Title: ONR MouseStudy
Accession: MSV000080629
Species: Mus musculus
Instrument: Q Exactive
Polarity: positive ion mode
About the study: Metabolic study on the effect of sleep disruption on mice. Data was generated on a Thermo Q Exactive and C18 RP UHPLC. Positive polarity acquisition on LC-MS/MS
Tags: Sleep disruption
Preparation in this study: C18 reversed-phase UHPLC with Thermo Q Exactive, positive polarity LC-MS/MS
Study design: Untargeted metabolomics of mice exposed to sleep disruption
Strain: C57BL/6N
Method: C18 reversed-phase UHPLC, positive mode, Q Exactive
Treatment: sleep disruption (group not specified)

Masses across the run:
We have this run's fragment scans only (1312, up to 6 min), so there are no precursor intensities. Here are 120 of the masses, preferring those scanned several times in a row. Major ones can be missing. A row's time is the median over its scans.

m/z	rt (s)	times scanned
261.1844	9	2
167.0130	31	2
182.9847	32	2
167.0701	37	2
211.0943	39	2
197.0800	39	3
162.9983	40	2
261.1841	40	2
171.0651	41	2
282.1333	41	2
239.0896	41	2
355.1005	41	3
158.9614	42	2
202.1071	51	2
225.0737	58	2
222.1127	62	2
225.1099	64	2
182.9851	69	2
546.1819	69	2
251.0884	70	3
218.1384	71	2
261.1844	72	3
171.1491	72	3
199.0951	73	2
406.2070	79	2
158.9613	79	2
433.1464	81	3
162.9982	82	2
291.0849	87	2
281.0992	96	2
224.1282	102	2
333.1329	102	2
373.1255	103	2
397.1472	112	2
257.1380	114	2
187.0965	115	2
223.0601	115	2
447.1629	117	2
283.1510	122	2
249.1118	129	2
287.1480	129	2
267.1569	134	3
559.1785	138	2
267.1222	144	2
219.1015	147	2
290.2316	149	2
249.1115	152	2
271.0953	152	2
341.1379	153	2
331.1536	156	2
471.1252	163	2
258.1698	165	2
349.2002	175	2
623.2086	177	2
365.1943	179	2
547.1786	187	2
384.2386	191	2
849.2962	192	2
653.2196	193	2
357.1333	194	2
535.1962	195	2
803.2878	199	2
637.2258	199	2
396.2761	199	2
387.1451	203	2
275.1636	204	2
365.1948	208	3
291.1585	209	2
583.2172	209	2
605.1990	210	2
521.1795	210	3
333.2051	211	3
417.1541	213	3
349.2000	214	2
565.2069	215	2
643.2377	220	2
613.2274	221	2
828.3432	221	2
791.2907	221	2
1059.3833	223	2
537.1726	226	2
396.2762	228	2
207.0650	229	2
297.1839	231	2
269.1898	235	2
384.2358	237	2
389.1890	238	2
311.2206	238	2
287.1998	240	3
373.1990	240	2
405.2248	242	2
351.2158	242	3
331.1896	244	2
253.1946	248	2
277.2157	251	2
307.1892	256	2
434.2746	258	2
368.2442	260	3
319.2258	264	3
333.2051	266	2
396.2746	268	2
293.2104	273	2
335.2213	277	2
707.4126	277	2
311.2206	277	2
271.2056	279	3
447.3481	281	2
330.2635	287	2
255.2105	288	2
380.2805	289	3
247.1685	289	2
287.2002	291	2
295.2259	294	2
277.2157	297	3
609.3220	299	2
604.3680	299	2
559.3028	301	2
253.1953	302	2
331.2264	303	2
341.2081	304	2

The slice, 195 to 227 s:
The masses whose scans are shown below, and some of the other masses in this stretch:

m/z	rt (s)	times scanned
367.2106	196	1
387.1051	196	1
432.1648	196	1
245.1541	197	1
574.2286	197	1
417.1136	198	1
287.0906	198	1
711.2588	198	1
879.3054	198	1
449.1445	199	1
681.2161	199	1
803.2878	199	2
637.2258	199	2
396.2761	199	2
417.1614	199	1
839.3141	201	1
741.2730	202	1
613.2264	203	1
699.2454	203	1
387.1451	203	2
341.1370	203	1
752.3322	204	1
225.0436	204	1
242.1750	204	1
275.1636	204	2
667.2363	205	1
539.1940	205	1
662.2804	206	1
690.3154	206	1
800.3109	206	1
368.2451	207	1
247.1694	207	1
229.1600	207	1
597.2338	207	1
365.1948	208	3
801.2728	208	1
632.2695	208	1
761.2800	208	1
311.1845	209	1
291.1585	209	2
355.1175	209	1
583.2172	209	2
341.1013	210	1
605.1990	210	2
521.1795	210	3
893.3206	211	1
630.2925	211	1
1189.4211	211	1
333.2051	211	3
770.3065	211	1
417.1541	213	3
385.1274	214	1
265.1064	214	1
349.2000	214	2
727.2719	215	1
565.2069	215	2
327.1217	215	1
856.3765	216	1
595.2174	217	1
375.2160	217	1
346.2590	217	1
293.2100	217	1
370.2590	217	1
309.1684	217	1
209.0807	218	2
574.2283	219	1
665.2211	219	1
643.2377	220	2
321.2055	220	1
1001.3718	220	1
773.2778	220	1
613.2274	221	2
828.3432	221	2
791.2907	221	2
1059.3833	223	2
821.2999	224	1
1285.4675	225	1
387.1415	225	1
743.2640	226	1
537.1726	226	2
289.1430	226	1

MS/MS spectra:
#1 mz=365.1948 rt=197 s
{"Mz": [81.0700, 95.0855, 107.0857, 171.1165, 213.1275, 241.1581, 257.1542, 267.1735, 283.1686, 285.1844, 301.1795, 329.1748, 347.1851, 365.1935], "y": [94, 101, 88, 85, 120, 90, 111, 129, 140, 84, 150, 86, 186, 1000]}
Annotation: Best ion formula, uncertain: C20H29O6+. A better scan would help confirm this.
Peak assignments: 81.0700 = C6H9+; 95.0855 = C7H11+; 107.0857 = C8H11+; 171.1165 = C13H15+; 213.1275 = C15H17O+; 241.1581 = C17H21O+; 257.1542 = C17H21O2+; 267.1735 = C19H23O+; 283.1686 = C19H23O2+; 285.1844 = C19H25O2+; 301.1795 = C19H25O3+; 329.1748 = C20H25O4+; 347.1851 = C20H27O5+; 365.1935 = C20H29O6+ (precursor)

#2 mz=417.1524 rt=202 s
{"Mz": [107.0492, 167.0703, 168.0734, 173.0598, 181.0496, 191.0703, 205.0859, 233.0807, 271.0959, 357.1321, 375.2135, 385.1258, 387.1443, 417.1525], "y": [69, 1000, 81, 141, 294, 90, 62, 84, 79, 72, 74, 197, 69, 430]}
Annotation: Tentatively Ciwujiatone, COc1cc(C(=O)C2COC(c3cc(OC)c(O)c(OC)c3)C2CO)cc(OC)c1O (C22H26O9, [M+H-H2O]+). Class: Furanoid lignans.
Peak assignments: 107.0492 = C7H7O+; 167.0703 = C9H11O3+; 173.0598 = C11H9O2+; 181.0496 = C9H9O4+; 191.0703 = C11H11O3+; 205.0859 = C12H13O3+; 233.0807 = C13H13O4+; 271.0959 = C16H15O4+; 357.1321 = C20H21O6+; 387.1443 = C21H23O7+; 417.1525 = C22H25O8+ (precursor)
Possible structures for C22H26O9 [M+H-H2O]+ (probability): 0.55 Ciwujiatone, COc1cc(C(=O)C2COC(c3cc(OC)c(O)c(OC)c3)C2CO)cc(OC)c1O; 0.03 COc1cc(C2OCC3C2COC3(O)c2cc(OC)c(O)c(OC)c2)cc(OC)c1O (in silico); 0.42 something else

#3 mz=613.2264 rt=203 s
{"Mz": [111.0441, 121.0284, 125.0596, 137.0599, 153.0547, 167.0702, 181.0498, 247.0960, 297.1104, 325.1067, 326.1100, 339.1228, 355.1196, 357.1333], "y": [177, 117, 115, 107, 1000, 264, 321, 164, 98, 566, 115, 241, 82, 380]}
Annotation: C32H37O12+; most likely C32H36O12 as [M+H]+. No structure assigned.
Peak assignments: 111.0441 = C6H7O2+; 121.0284 = C7H5O2+; 125.0596 = C7H9O2+; 137.0599 = C8H9O2+; 153.0547 = C8H9O3+; 167.0702 = C9H11O3+; 181.0498 = C9H9O4+; 247.0960 = C14H15O4+; 325.1067 = C19H17O5+; 339.1228 = C20H19O5+; 357.1333 = C20H21O6+
Possible structures for C32H36O12 [M+H]+ (probability): 0.15 COc1cc(C(=O)C(CO)Oc2c(OC)cc(C3Oc4c(OC)cc(C=CCO)cc4C3CO)cc2OC)cc(OC)c1O (in silico); 0.85 something else

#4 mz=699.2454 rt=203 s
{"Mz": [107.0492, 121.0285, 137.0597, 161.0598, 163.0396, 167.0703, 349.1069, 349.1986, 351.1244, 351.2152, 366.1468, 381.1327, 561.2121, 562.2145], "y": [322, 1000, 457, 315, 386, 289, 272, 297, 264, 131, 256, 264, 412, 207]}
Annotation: Fragments with one fitting formula: 107.0492 C7H7O+. Tentative formulas, best first: C27H43N2O19+, score 0.45.

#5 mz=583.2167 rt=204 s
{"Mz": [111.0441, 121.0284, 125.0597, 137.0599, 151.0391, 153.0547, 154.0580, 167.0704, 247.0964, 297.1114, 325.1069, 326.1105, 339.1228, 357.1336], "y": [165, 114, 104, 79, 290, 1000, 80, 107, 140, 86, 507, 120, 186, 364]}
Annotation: Best ion formula, uncertain: C31H35O11+.
Peak assignments: 111.0441 = C6H7O2+; 121.0284 = C7H5O2+; 125.0597 = C7H9O2+; 137.0599 = C8H9O2+; 151.0391 = C8H7O3+; 153.0547 = C8H9O3+; 167.0704 = C9H11O3+; 247.0964 = C14H15O4+; 297.1114 = C18H17O4+; 325.1069 = C19H17O5+; 339.1228 = C20H19O5+; 357.1336 = C20H21O6+

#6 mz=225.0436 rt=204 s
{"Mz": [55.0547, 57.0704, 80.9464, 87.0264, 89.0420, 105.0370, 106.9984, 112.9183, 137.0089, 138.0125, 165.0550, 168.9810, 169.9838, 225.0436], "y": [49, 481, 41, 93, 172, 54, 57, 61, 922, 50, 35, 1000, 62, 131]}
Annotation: Best ion formula, uncertain: C8H17OS3+.
Peak assignments: 55.0547 = C4H7+; 57.0704 = C4H9+; 80.9464 = HOS2+; 87.0264 = C4H7S+; 89.0420 = C4H9S+; 105.0370 = C4H9OS+; 106.9984 = C3H7S2+; 137.0089 = C4H9OS2+; 168.9810 = C4H9OS3+; 225.0436 = C8H17OS3+ (precursor)
Possible structures for C8H16OS3 [M+H]+ (probability): 0.08 CC1(C)CS(=O)CC(C)(C)SS1 (in silico); 0.05 Foetisulfide A, CCC(C)SSCC=C[S+](C)[O-]; 0.04 CC1(C)CS(=O)C(C)(C)CSS1 (in silico); 0.03 CC1(C)CSSCC(C)(C)S1=O (in silico); 0.80 something else

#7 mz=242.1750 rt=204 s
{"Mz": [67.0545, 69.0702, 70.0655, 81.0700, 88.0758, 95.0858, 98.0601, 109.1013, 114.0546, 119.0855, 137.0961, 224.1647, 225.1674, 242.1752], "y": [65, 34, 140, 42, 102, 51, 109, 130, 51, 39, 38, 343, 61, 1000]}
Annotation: Composition C13H24NO3+; not identified further.
Peak assignments: 67.0545 = C5H7+; 69.0702 = C5H9+; 70.0655 = C4H8N+; 81.0700 = C6H9+; 88.0758 = C4H10NO+; 95.0858 = C7H11+; 98.0601 = C5H8NO+; 109.1013 = C8H13+; 114.0546 = C5H8NO2+; 119.0855 = C9H11+; 137.0961 = C9H13O+; 224.1647 = C13H22NO2+; 242.1752 = C13H24NO3+ (precursor)

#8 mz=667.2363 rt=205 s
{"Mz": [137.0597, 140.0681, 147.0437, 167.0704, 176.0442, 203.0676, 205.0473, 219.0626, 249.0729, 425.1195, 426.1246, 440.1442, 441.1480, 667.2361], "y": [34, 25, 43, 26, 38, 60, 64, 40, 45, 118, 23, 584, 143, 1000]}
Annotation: Tentatively COc1cc(C(O)C(CO)Oc2c(OC)cc(C3OCC4C(c5cc(OC)c(O)c(OC)c5)OCC34)cc2OC)cc(OC)c1O or a related isomer (C33H40O13, [M+Na]+). Class: Furanoid lignans.
Peak assignments: 137.0597 = C8H9O2+; 147.0437 = C9H7O2+; 167.0704 = C9H11O3+; 203.0676 = C10H12NaO3+; 205.0473 = C9H10NaO4+; 219.0626 = C10H12NaO4+; 249.0729 = C11H14NaO5+; 425.1195 = C21H22NaO8+; 667.2361 = C33H40NaO13+ (precursor)
Possible structures for C33H40O13 [M+Na]+ (probability): 0.32 COc1cc(C(O)C(CO)Oc2c(OC)cc(C3OCC4C(c5cc(OC)c(O)c(OC)c5)OCC34)cc2OC)cc(OC)c1O; 0.21 COc1cc(C2OCC3C(c4cc(OC)c(OC(CO)C(O)c5ccc(OC)c(O)c5OC)c(OC)c4)OCC23)cc(OC)c1O; 0.47 something else

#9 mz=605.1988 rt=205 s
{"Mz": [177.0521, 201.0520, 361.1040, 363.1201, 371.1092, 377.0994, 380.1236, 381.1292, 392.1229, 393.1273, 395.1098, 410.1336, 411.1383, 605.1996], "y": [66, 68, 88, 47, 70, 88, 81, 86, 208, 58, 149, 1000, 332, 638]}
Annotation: C31H34NaO11+; most likely C31H34O11 as [M+Na]+. No structure assigned. Class: 2-arylbenzofuran flavonoids.
Peak assignments: 177.0521 = C8H10NaO3+; 201.0520 = C10H10NaO3+; 361.1040 = C20H18NaO5+; 363.1201 = C20H20NaO5+; 371.1092 = C18H20NaO7+; 377.0994 = C20H18NaO6+; 381.1292 = C20H22NaO6+; 392.1229 = C21H21NaO6+•; 395.1098 = C20H20NaO7+; 410.1336 = C21H23NaO7+•; 605.1996 = C31H34NaO11+ (precursor)
Possible structures for C31H34O11 [M+Na]+ (probability): 0.18 COc1cc(C(=O)C(CO)Oc2c(OC)cc(C3Oc4c(OC)cc(C=CCO)cc4C3CO)cc2OC)ccc1O (in silico); 0.82 something else

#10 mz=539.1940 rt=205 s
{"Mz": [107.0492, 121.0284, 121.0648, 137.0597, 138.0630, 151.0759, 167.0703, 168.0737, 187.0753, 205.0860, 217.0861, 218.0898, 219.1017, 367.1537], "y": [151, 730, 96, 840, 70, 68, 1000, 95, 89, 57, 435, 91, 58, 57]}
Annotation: C29H31O10+; most likely C29H30O10 as [M+H]+. No structure assigned.
Peak assignments: 107.0492 = C7H7O+; 121.0284 = C7H5O2+; 121.0648 = C8H9O+; 137.0597 = C8H9O2+; 151.0759 = C9H11O2+; 167.0703 = C9H11O3+; 187.0753 = C12H11O2+; 205.0860 = C12H13O3+; 217.0861 = C13H13O3+; 219.1017 = C13H15O3+; 367.1537 = C22H23O5+

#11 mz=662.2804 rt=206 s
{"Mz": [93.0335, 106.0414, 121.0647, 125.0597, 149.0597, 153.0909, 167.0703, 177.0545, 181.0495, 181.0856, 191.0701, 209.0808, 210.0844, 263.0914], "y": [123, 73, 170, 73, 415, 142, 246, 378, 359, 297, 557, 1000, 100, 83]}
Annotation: Comes out with scan 8, and together they fit one molecule, C33H40O13, as [M+Na]+ there and [M+NH4]+ here. The ion is then C33H44NO13+.
Peak assignments: 93.0335 = C6H5O+; 121.0647 = C8H9O+; 125.0597 = C7H9O2+; 149.0597 = C9H9O2+; 153.0909 = C9H13O2+; 167.0703 = C9H11O3+; 177.0545 = C10H9O3+; 181.0495 = C9H9O4+; 181.0856 = C10H13O3+; 191.0701 = C11H11O3+; 209.0808 = C11H13O4+; 263.0914 = C14H15O5+

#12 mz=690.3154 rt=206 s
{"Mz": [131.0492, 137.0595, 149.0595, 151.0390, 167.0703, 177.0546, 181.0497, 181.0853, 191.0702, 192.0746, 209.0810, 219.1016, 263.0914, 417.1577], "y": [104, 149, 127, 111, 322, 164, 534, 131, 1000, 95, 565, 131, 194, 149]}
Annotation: C35H48NO13+; most likely C35H44O13 as [M+NH4]+. No structure assigned.
Peak assignments: 131.0492 = C9H7O+; 137.0595 = C8H9O2+; 149.0595 = C9H9O2+; 151.0390 = C8H7O3+; 167.0703 = C9H11O3+; 177.0546 = C10H9O3+; 181.0497 = C9H9O4+; 181.0853 = C10H13O3+; 191.0702 = C11H11O3+; 209.0810 = C11H13O4+; 219.1016 = C13H15O3+; 263.0914 = C14H15O5+

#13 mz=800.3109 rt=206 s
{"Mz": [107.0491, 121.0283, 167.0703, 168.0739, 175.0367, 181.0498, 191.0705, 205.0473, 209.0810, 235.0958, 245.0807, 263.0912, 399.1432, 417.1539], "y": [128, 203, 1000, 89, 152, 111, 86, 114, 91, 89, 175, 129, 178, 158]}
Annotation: C40H50NO16+; most likely C40H46O16 as [M+NH4]+. No structure assigned.
Peak assignments: 107.0491 = C7H7O+; 121.0283 = C7H5O2+; 167.0703 = C9H11O3+; 181.0498 = C9H9O4+; 191.0705 = C11H11O3+; 209.0810 = C11H13O4+; 235.0958 = C13H15O4+; 245.0807 = C14H13O4+; 263.0912 = C14H15O5+; 399.1432 = C22H23O7+; 417.1539 = C22H25O8+
Possible structures for C40H46O16 [M+NH4]+ (probability): 0.16 G b S r S acetate, COc1cc(C(OC(C)=O)C(COC(C)=O)Oc2c(OC)cc(C3OCC4C(c5cc(OC)c(OC(C)=O)c(OC)c5)OCC34)cc2OC)ccc1OC(C)=O; 0.03 COc1cc(C2OCC3C(c4cc(OC)c(OC(COC(C)=O)C(OC(C)=O)c5cc(OC)c(OC(C)=O)c(OC)c5)c(OC)c4)OCC23)ccc1OC(C)=O (in silico); 0.81 something else

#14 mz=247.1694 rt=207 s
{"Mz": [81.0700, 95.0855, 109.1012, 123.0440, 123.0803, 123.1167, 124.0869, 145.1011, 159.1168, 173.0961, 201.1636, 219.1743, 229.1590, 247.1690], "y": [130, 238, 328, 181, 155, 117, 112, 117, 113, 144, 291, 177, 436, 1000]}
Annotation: Composition C16H23O2+; not identified further.
Peak assignments: 81.0700 = C6H9+; 95.0855 = C7H11+; 109.1012 = C8H13+; 123.0440 = C7H7O2+; 123.0803 = C8H11O+; 123.1167 = C9H15+; 145.1011 = C11H13+; 159.1168 = C12H15+; 173.0961 = C12H13O+; 201.1636 = C15H21+; 219.1743 = C15H23O+; 229.1590 = C16H21O+; 247.1690 = C16H23O2+ (precursor)

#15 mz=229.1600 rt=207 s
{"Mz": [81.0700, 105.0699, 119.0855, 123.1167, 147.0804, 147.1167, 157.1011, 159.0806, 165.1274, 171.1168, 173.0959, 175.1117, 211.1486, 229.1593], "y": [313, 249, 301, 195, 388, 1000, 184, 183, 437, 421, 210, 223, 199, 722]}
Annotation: Composition C16H21O+; not identified further.
Peak assignments: 81.0700 = C6H9+; 105.0699 = C8H9+; 119.0855 = C9H11+; 123.1167 = C9H15+; 147.0804 = C10H11O+; 147.1167 = C11H15+; 157.1011 = C12H13+; 159.0806 = C11H11O+; 165.1274 = C11H17O+; 171.1168 = C13H15+; 173.0959 = C12H13O+; 175.1117 = C12H15O+; 211.1486 = C16H19+; 229.1593 = C16H21O+ (precursor)

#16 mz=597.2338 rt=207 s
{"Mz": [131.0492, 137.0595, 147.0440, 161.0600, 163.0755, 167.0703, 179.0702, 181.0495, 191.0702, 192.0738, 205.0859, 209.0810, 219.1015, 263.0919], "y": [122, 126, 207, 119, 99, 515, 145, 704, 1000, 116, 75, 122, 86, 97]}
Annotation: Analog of HDPP-syringaresinol (COc1cc(C(=O)C(CO)Oc2c(OC)cc(C3OCC4C(c5cc(OC)c(O)c(OC)c5)OCC34)cc2OC)cc(OC)c1O); mass difference -46.0055, -CH2O2. Formula C32H36O11, [M+H]+. The link is tentative.
Peak assignments: 131.0492 = C9H7O+; 137.0595 = C8H9O2+; 161.0600 = C10H9O2+; 163.0755 = C10H11O2+; 167.0703 = C9H11O3+; 179.0702 = C10H11O3+; 181.0495 = C9H9O4+; 191.0702 = C11H11O3+; 205.0859 = C12H13O3+; 209.0810 = C11H13O4+; 219.1015 = C13H15O3+; 263.0919 = C14H15O5+

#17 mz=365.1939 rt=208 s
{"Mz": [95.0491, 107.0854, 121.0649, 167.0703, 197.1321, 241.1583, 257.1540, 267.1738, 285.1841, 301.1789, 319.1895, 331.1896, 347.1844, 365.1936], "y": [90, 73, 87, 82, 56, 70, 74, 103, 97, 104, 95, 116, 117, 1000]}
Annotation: C20H29O6+; most likely C20H28O6 as [M+H]+. No structure assigned. A better scan would help confirm this.
Peak assignments: 95.0491 = C6H7O+; 107.0854 = C8H11+; 121.0649 = C8H9O+; 167.0703 = C9H11O3+; 197.1321 = C15H17+; 241.1583 = C17H21O+; 257.1540 = C17H21O2+; 267.1738 = C19H23O+; 285.1841 = C19H25O2+; 301.1789 = C19H25O3+; 319.1895 = C19H27O4+; 347.1844 = C20H27O5+; 365.1936 = C20H29O6+ (precursor)

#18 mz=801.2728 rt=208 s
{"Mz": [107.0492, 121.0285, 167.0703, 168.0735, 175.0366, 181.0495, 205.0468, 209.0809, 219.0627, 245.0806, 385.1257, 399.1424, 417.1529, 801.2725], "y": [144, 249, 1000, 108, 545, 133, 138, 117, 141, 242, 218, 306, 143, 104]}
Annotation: Tentatively COc1cc(C(O)C(CO)Oc2ccc(C(O)C(CO)Oc3c(OC)cc(C4Oc5c(OC)cc(C=CC=O)cc5C4CO)cc3OC)cc2OC)ccc1O (C41H46O15, [M+Na]+). A better scan would help confirm this.
Peak assignments: 107.0492 = C7H7O+; 121.0285 = C7H5O2+; 167.0703 = C9H11O3+; 175.0366 = C8H8NaO3+; 181.0495 = C9H9O4+; 205.0468 = C9H10NaO4+; 209.0809 = C11H13O4+; 219.0627 = C10H12NaO4+; 245.0806 = C14H13O4+; 385.1257 = C19H22NaO7+; 801.2725 = C41H46NaO15+ (precursor)
Possible structures for C41H46O15 [M+Na]+ (probability): 0.57 COc1cc(C(O)C(CO)Oc2ccc(C(O)C(CO)Oc3c(OC)cc(C4Oc5c(OC)cc(C=CC=O)cc5C4CO)cc3OC)cc2OC)ccc1O; 0.43 something else

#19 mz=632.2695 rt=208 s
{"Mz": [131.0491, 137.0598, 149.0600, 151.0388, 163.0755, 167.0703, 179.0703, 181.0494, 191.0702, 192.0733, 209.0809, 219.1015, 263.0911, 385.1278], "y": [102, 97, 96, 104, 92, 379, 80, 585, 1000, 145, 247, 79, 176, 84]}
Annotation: Tentatively buddlenol C, COc1cc(C(O)C(CO)Oc2c(OC)cc(C3OCC4C(c5cc(OC)c(O)c(OC)c5)OCC34)cc2OC)ccc1O or a related isomer (C32H38O12, [M+NH4]+). Class: Furanoid lignans.
Peak assignments: 131.0491 = C9H7O+; 137.0598 = C8H9O2+; 149.0600 = C9H9O2+; 151.0388 = C8H7O3+; 163.0755 = C10H11O2+; 167.0703 = C9H11O3+; 179.0703 = C10H11O3+; 181.0494 = C9H9O4+; 191.0702 = C11H11O3+; 209.0809 = C11H13O4+; 219.1015 = C13H15O3+; 263.0911 = C14H15O5+; 385.1278 = C21H21O7+

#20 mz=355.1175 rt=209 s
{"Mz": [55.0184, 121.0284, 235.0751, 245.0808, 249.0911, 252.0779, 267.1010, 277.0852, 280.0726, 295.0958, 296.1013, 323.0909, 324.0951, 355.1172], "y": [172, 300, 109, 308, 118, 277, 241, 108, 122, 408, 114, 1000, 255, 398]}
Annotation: Composition C20H19O6+; not identified further.
Peak assignments: 55.0184 = C3H3O+; 121.0284 = C7H5O2+; 235.0751 = C16H11O2+; 245.0808 = C14H13O4+; 249.0911 = C17H13O2+; 252.0779 = C16H12O3+•; 267.1010 = C17H15O3+; 277.0852 = C18H13O3+; 280.0726 = C17H12O4+•; 295.0958 = C18H15O4+; 323.0909 = C19H15O5+; 355.1172 = C20H19O6+ (precursor)

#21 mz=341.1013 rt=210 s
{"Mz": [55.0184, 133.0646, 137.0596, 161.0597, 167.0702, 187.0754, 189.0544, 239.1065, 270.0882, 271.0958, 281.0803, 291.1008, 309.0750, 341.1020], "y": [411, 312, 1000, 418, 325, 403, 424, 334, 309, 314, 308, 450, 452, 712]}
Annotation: Composition C19H17O6+; not identified further.
Peak assignments: 55.0184 = C3H3O+; 133.0646 = C9H9O+; 137.0596 = C8H9O2+; 161.0597 = C10H9O2+; 167.0702 = C9H11O3+; 187.0754 = C12H11O2+; 189.0544 = C11H9O3+; 239.1065 = C16H15O2+; 270.0882 = C16H14O4+•; 271.0958 = C16H15O4+; 281.0803 = C17H13O4+; 309.0750 = C18H13O5+; 341.1020 = C19H17O6+ (precursor)

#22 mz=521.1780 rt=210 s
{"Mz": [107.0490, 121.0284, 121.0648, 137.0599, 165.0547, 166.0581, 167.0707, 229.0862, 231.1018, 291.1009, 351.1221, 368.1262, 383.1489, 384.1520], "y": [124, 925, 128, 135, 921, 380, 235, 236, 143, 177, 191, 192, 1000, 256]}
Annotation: Composition C29H29O9+; not identified further.
Peak assignments: 107.0490 = C7H7O+; 121.0284 = C7H5O2+; 121.0648 = C8H9O+; 137.0599 = C8H9O2+; 165.0547 = C9H9O3+; 167.0707 = C9H11O3+; 229.0862 = C14H13O3+; 231.1018 = C14H15O3+; 291.1009 = C19H15O3+; 351.1221 = C21H19O5+; 368.1262 = C21H20O6+•; 383.1489 = C22H23O6+

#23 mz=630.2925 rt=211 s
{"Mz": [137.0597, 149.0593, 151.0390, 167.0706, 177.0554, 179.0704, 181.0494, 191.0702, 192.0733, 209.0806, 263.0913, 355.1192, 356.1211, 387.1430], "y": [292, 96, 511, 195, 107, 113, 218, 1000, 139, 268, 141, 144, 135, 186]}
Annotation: C33H44NO11+; most likely C33H40O11 as [M+NH4]+. No structure assigned.
Peak assignments: 137.0597 = C8H9O2+; 149.0593 = C9H9O2+; 151.0390 = C8H7O3+; 167.0706 = C9H11O3+; 177.0554 = C10H9O3+; 179.0704 = C10H11O3+; 181.0494 = C9H9O4+; 191.0702 = C11H11O3+; 209.0806 = C11H13O4+; 263.0913 = C14H15O5+; 355.1192 = C20H19O6+; 387.1430 = C21H23O7+

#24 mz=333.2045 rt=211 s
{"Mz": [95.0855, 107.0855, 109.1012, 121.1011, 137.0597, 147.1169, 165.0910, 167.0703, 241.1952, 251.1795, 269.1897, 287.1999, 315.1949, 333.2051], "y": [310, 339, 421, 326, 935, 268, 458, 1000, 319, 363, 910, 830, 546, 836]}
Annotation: C20H29O4+; most likely C20H28O4 as [M+H]+. No structure assigned.
Peak assignments: 95.0855 = C7H11+; 107.0855 = C8H11+; 109.1012 = C8H13+; 121.1011 = C9H13+; 137.0597 = C8H9O2+; 147.1169 = C11H15+; 165.0910 = C10H13O2+; 167.0703 = C9H11O3+; 241.1952 = C18H25+; 251.1795 = C19H23+; 269.1897 = C19H25O+; 287.1999 = C19H27O2+; 315.1949 = C20H27O3+; 333.2051 = C20H29O4+ (precursor)

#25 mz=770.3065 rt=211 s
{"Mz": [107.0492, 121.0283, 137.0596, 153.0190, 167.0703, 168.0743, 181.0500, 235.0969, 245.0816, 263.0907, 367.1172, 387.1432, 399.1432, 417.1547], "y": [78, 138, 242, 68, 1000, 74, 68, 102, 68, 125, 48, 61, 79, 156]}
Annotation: C39H48NO15+; most likely C39H44O15 as [M+NH4]+. No structure assigned. Class: Furanoid lignans.
Peak assignments: 107.0492 = C7H7O+; 121.0283 = C7H5O2+; 137.0596 = C8H9O2+; 153.0190 = C7H5O4+; 167.0703 = C9H11O3+; 181.0500 = C9H9O4+; 235.0969 = C13H15O4+; 245.0816 = C14H13O4+; 263.0907 = C14H15O5+; 367.1172 = C21H19O6+; 387.1432 = C21H23O7+; 399.1432 = C22H23O7+; 417.1547 = C22H25O8+
Possible structures for C39H44O15 [M+NH4]+ (probability): 0.20 COc1cc(C(O)C(CO)Oc2c(OC)cc(C3OCC(C(O)c4cc(OC)c(O)c(OC)c4)C3COC(=O)c3ccc(O)cc3)cc2OC)ccc1O; 0.80 something else

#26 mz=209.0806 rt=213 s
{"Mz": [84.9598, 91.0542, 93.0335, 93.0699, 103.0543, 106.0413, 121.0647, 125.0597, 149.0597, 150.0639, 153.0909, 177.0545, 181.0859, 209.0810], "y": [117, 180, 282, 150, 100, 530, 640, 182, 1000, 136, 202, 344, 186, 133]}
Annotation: Composition C11H13O4+; not identified further.
Peak assignments: 91.0542 = C7H7+; 93.0335 = C6H5O+; 93.0699 = C7H9+; 103.0543 = C8H7+; 106.0413 = C7H6O+•; 121.0647 = C8H9O+; 125.0597 = C7H9O2+; 149.0597 = C9H9O2+; 153.0909 = C9H13O2+; 177.0545 = C10H9O3+; 181.0859 = C10H13O3+; 209.0810 = C11H13O4+ (precursor)

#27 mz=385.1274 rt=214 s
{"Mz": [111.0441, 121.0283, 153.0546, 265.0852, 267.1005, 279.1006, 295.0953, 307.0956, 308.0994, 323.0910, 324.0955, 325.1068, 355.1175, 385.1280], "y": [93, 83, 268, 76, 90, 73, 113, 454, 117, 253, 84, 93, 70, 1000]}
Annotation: Composition C21H21O7+; not identified further.
Peak assignments: 111.0441 = C6H7O2+; 121.0283 = C7H5O2+; 153.0546 = C8H9O3+; 265.0852 = C17H13O3+; 267.1005 = C17H15O3+; 279.1006 = C18H15O3+; 295.0953 = C18H15O4+; 307.0956 = C19H15O4+; 323.0910 = C19H15O5+; 325.1068 = C19H17O5+; 355.1175 = C20H19O6+; 385.1280 = C21H21O7+ (precursor)

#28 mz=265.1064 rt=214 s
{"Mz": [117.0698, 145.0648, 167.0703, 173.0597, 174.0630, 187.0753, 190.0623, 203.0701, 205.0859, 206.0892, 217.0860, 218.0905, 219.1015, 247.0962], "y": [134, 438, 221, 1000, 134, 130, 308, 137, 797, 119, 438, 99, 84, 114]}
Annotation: Composition C14H17O5+; not identified further.
Peak assignments: 117.0698 = C9H9+; 145.0648 = C10H9O+; 167.0703 = C9H11O3+; 173.0597 = C11H9O2+; 187.0753 = C12H11O2+; 190.0623 = C11H10O3+•; 203.0701 = C12H11O3+; 205.0859 = C12H13O3+; 217.0860 = C13H13O3+; 219.1015 = C13H15O3+; 247.0962 = C14H15O4+

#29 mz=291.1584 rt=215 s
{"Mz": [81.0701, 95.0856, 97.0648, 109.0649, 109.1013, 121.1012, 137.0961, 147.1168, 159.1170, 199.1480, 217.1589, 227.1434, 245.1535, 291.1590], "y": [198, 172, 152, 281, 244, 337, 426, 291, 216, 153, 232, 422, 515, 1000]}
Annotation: C17H23O4+; most likely C17H22O4 as [M+H]+. No structure assigned.
Peak assignments: 81.0701 = C6H9+; 95.0856 = C7H11+; 97.0648 = C6H9O+; 109.0649 = C7H9O+; 109.1013 = C8H13+; 121.1012 = C9H13+; 137.0961 = C9H13O+; 147.1168 = C11H15+; 159.1170 = C12H15+; 199.1480 = C15H19+; 217.1589 = C15H21O+; 227.1434 = C16H19O+; 245.1535 = C16H21O2+; 291.1590 = C17H23O4+ (precursor)
Possible structures for C17H22O4 [M+H]+ (probability): 0.24 CC1(C(=O)O)CCCC2(C)C3CCC(=O)C=C3C(=O)CC12; 0.06 C=C1OC2C3C(CC(C)C4CCC(=O)C42C)OC(=O)C13C; 0.70 something else

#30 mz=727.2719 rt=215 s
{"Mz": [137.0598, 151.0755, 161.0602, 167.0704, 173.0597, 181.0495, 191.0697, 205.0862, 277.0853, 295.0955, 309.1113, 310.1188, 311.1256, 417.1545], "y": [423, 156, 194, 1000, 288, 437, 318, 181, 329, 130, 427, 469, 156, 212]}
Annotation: Tentative formulas, best first: C34H48O15P+, score 0.18.

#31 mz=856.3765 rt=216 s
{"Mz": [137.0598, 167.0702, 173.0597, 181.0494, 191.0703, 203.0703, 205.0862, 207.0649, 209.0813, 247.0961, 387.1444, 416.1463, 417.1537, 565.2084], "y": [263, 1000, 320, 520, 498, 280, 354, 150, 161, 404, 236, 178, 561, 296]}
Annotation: C44H58NO16+; most likely C44H54O16 as [M+NH4]+. No structure assigned.
Peak assignments: 137.0598 = C8H9O2+; 167.0702 = C9H11O3+; 173.0597 = C11H9O2+; 181.0494 = C9H9O4+; 191.0703 = C11H11O3+; 203.0703 = C12H11O3+; 205.0862 = C12H13O3+; 207.0649 = C11H11O4+; 209.0813 = C11H13O4+; 247.0961 = C14H15O4+; 387.1444 = C21H23O7+; 416.1463 = C22H24O8+•; 417.1537 = C22H25O8+; 565.2084 = C31H33O10+

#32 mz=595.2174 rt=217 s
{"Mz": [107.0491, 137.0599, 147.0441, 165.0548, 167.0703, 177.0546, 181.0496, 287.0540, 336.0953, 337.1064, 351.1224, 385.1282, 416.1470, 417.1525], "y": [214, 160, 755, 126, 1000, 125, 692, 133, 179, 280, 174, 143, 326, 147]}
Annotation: Composition C32H35O11+; not identified further. Another ion of the same compound would help confirm this.
Peak assignments: 107.0491 = C7H7O+; 137.0599 = C8H9O2+; 147.0441 = C9H7O2+; 165.0548 = C9H9O3+; 167.0703 = C9H11O3+; 177.0546 = C10H9O3+; 181.0496 = C9H9O4+; 287.0540 = C15H11O6+; 337.1064 = C20H17O5+; 351.1224 = C21H19O5+; 385.1282 = C21H21O7+; 416.1470 = C22H24O8+•

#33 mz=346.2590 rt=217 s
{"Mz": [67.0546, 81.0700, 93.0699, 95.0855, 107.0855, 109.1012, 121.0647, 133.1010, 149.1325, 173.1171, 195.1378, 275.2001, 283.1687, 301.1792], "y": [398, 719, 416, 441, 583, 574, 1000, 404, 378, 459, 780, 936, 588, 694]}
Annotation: C18H36NO5+; most likely C18H32O5 as [M+NH4]+. No structure assigned. Class: Fatty Acyls.
Peak assignments: 67.0546 = C5H7+; 81.0700 = C6H9+; 93.0699 = C7H9+; 95.0855 = C7H11+; 107.0855 = C8H11+; 109.1012 = C8H13+; 121.0647 = C8H9O+; 133.1010 = C10H13+; 149.1325 = C11H17+; 173.1171 = C9H17O3+; 275.2001 = C18H27O2+

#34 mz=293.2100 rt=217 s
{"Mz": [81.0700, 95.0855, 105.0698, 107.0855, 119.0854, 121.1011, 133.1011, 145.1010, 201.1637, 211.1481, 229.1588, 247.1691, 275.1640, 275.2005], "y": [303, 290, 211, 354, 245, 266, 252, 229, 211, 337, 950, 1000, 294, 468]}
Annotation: Composition C18H29O3+; not identified further.
Peak assignments: 81.0700 = C6H9+; 95.0855 = C7H11+; 105.0698 = C8H9+; 107.0855 = C8H11+; 119.0854 = C9H11+; 121.1011 = C9H13+; 133.1011 = C10H13+; 145.1010 = C11H13+; 201.1637 = C15H21+; 211.1481 = C16H19+; 229.1588 = C16H21O+; 247.1691 = C16H23O2+; 275.2005 = C18H27O2+

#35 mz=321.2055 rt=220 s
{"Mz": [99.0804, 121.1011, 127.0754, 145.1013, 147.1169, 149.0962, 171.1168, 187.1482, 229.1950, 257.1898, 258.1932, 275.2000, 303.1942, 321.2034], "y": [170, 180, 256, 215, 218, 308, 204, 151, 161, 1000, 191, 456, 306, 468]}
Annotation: Composition C19H29O4+; not identified further.
Peak assignments: 99.0804 = C6H11O+; 121.1011 = C9H13+; 127.0754 = C7H11O2+; 145.1013 = C11H13+; 147.1169 = C11H15+; 149.0962 = C10H13O+; 171.1168 = C13H15+; 187.1482 = C14H19+; 229.1950 = C17H25+; 257.1898 = C18H25O+; 275.2000 = C18H27O2+; 303.1942 = C19H27O3+; 321.2034 = C19H29O4+ (precursor)

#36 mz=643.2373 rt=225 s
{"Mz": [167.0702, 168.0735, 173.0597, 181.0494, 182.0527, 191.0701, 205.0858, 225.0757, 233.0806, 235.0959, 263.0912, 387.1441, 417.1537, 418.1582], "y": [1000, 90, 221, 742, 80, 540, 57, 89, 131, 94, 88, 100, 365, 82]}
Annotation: C33H39O13+; most likely C33H38O13 as [M+H]+. No structure assigned. Class: Furanoid lignans.
Peak assignments: 167.0702 = C9H11O3+; 173.0597 = C11H9O2+; 181.0494 = C9H9O4+; 191.0701 = C11H11O3+; 205.0858 = C12H13O3+; 225.0757 = C11H13O5+; 233.0806 = C13H13O4+; 235.0959 = C13H15O4+; 263.0912 = C14H15O5+; 387.1441 = C21H23O7+; 417.1537 = C22H25O8+

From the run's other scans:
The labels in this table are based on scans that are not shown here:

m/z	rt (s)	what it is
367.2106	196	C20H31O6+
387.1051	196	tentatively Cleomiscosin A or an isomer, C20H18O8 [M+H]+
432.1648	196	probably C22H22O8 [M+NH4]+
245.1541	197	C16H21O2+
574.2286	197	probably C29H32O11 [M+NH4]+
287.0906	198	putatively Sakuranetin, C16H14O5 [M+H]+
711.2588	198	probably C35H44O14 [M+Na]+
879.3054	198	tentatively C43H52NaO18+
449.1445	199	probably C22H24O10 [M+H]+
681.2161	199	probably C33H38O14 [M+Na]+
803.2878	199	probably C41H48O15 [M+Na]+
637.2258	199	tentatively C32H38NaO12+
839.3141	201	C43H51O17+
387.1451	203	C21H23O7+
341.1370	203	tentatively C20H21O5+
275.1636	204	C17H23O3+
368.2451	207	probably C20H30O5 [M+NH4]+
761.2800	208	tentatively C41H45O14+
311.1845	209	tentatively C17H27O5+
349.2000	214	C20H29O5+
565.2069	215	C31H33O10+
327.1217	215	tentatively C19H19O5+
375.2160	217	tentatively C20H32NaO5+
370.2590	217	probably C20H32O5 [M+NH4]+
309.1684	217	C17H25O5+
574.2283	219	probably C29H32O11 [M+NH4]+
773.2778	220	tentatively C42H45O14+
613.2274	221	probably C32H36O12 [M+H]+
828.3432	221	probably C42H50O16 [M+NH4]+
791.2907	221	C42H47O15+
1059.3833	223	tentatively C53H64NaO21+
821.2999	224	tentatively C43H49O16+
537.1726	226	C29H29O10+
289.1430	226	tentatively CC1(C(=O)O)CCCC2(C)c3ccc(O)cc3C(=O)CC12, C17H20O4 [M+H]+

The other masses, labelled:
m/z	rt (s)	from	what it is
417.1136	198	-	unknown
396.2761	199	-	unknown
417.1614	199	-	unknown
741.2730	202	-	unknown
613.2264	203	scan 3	probably C32H36O12 [M+H]+
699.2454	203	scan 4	unknown
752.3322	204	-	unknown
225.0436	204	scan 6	tentatively C8H17OS3+
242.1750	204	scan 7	C13H24NO3+
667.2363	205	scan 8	tentatively COc1cc(C(O)C(CO)Oc2c(OC)cc(C3OCC4C(c5cc(OC)c(O)c(OC)c5)OCC34)cc2OC)cc(OC)c1O or an isomer, C33H40O13 [M+Na]+
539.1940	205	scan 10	probably C29H30O10 [M+H]+
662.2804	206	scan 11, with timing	probably [M+NH4]+ of the molecule that gives 667.2363 (C33H40O13)
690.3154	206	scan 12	probably C35H44O13 [M+NH4]+
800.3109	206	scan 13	probably C40H46O16 [M+NH4]+
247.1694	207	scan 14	C16H23O2+
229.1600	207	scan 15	C16H21O+
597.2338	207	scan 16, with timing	probably [M+H-H2O]+ of the molecule that gives 632.2695 (tentatively buddlenol C or an isomer)
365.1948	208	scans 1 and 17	probably C20H28O6 [M+H]+
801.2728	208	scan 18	tentatively COc1cc(C(O)C(CO)Oc2ccc(C(O)C(CO)Oc3c(OC)cc(C4Oc5c(OC)cc(C=CC=O)cc5C4CO)cc3OC)cc2OC)ccc1O, C41H46O15 [M+Na]+
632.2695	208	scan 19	tentatively buddlenol C or an isomer, C32H38O12 [M+NH4]+
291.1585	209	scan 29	probably C17H22O4 [M+H]+
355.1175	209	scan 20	C20H19O6+
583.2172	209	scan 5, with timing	probably [M+H]+ of the molecule that gives 605.1990 (C31H34O11)
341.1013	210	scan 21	C19H17O6+
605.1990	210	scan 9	probably C31H34O11 [M+Na]+
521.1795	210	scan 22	C29H29O9+
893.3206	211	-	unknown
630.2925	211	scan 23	probably C33H40O11 [M+NH4]+
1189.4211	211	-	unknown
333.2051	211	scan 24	probably C20H28O4 [M+H]+
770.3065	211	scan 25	probably C39H44O15 [M+NH4]+
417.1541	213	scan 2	tentatively Ciwujiatone, C22H26O9 [M+H-H2O]+
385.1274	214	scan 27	C21H21O7+
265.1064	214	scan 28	C14H17O5+
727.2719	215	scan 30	unknown
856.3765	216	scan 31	probably C44H54O16 [M+NH4]+
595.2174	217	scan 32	probably C32H35O11+
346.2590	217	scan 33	probably C18H32O5 [M+NH4]+
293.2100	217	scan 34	C18H29O3+
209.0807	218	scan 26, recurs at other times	C11H13O4+ (perhaps background, or a peak's tail)
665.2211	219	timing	probably [M+Na]+ of the molecule that gives 643.2377 (C33H38O13)
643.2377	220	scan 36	probably C33H38O13 [M+H]+
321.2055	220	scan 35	C19H29O4+
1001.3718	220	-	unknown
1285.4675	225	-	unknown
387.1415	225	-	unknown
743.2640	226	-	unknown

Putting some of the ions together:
- At 205 s, 2 masses probably come from one molecule, tentatively COc1cc(C(O)C(CO)Oc2c(OC)cc(C3OCC4C(c5cc(OC)c(O)c(OC)c5)OCC34)cc2OC)cc(OC)c1O or an isomer (C33H40O13): 667.2363 [M+Na]+ and 662.2804 [M+NH4]+.
- At 208 s, 2 masses probably come from one molecule, tentatively buddlenol C or an isomer (C32H38O12): 632.2695 [M+NH4]+ and 597.2338 [M+H-H2O]+.
- At 210 s, 2 masses probably come from one molecule, C31H34O11: 605.1990 [M+Na]+ and 583.2172 [M+H]+.
- At 220 s, 2 masses probably come from one molecule, C33H38O13: 643.2377 [M+H]+ and 665.2211 [M+Na]+.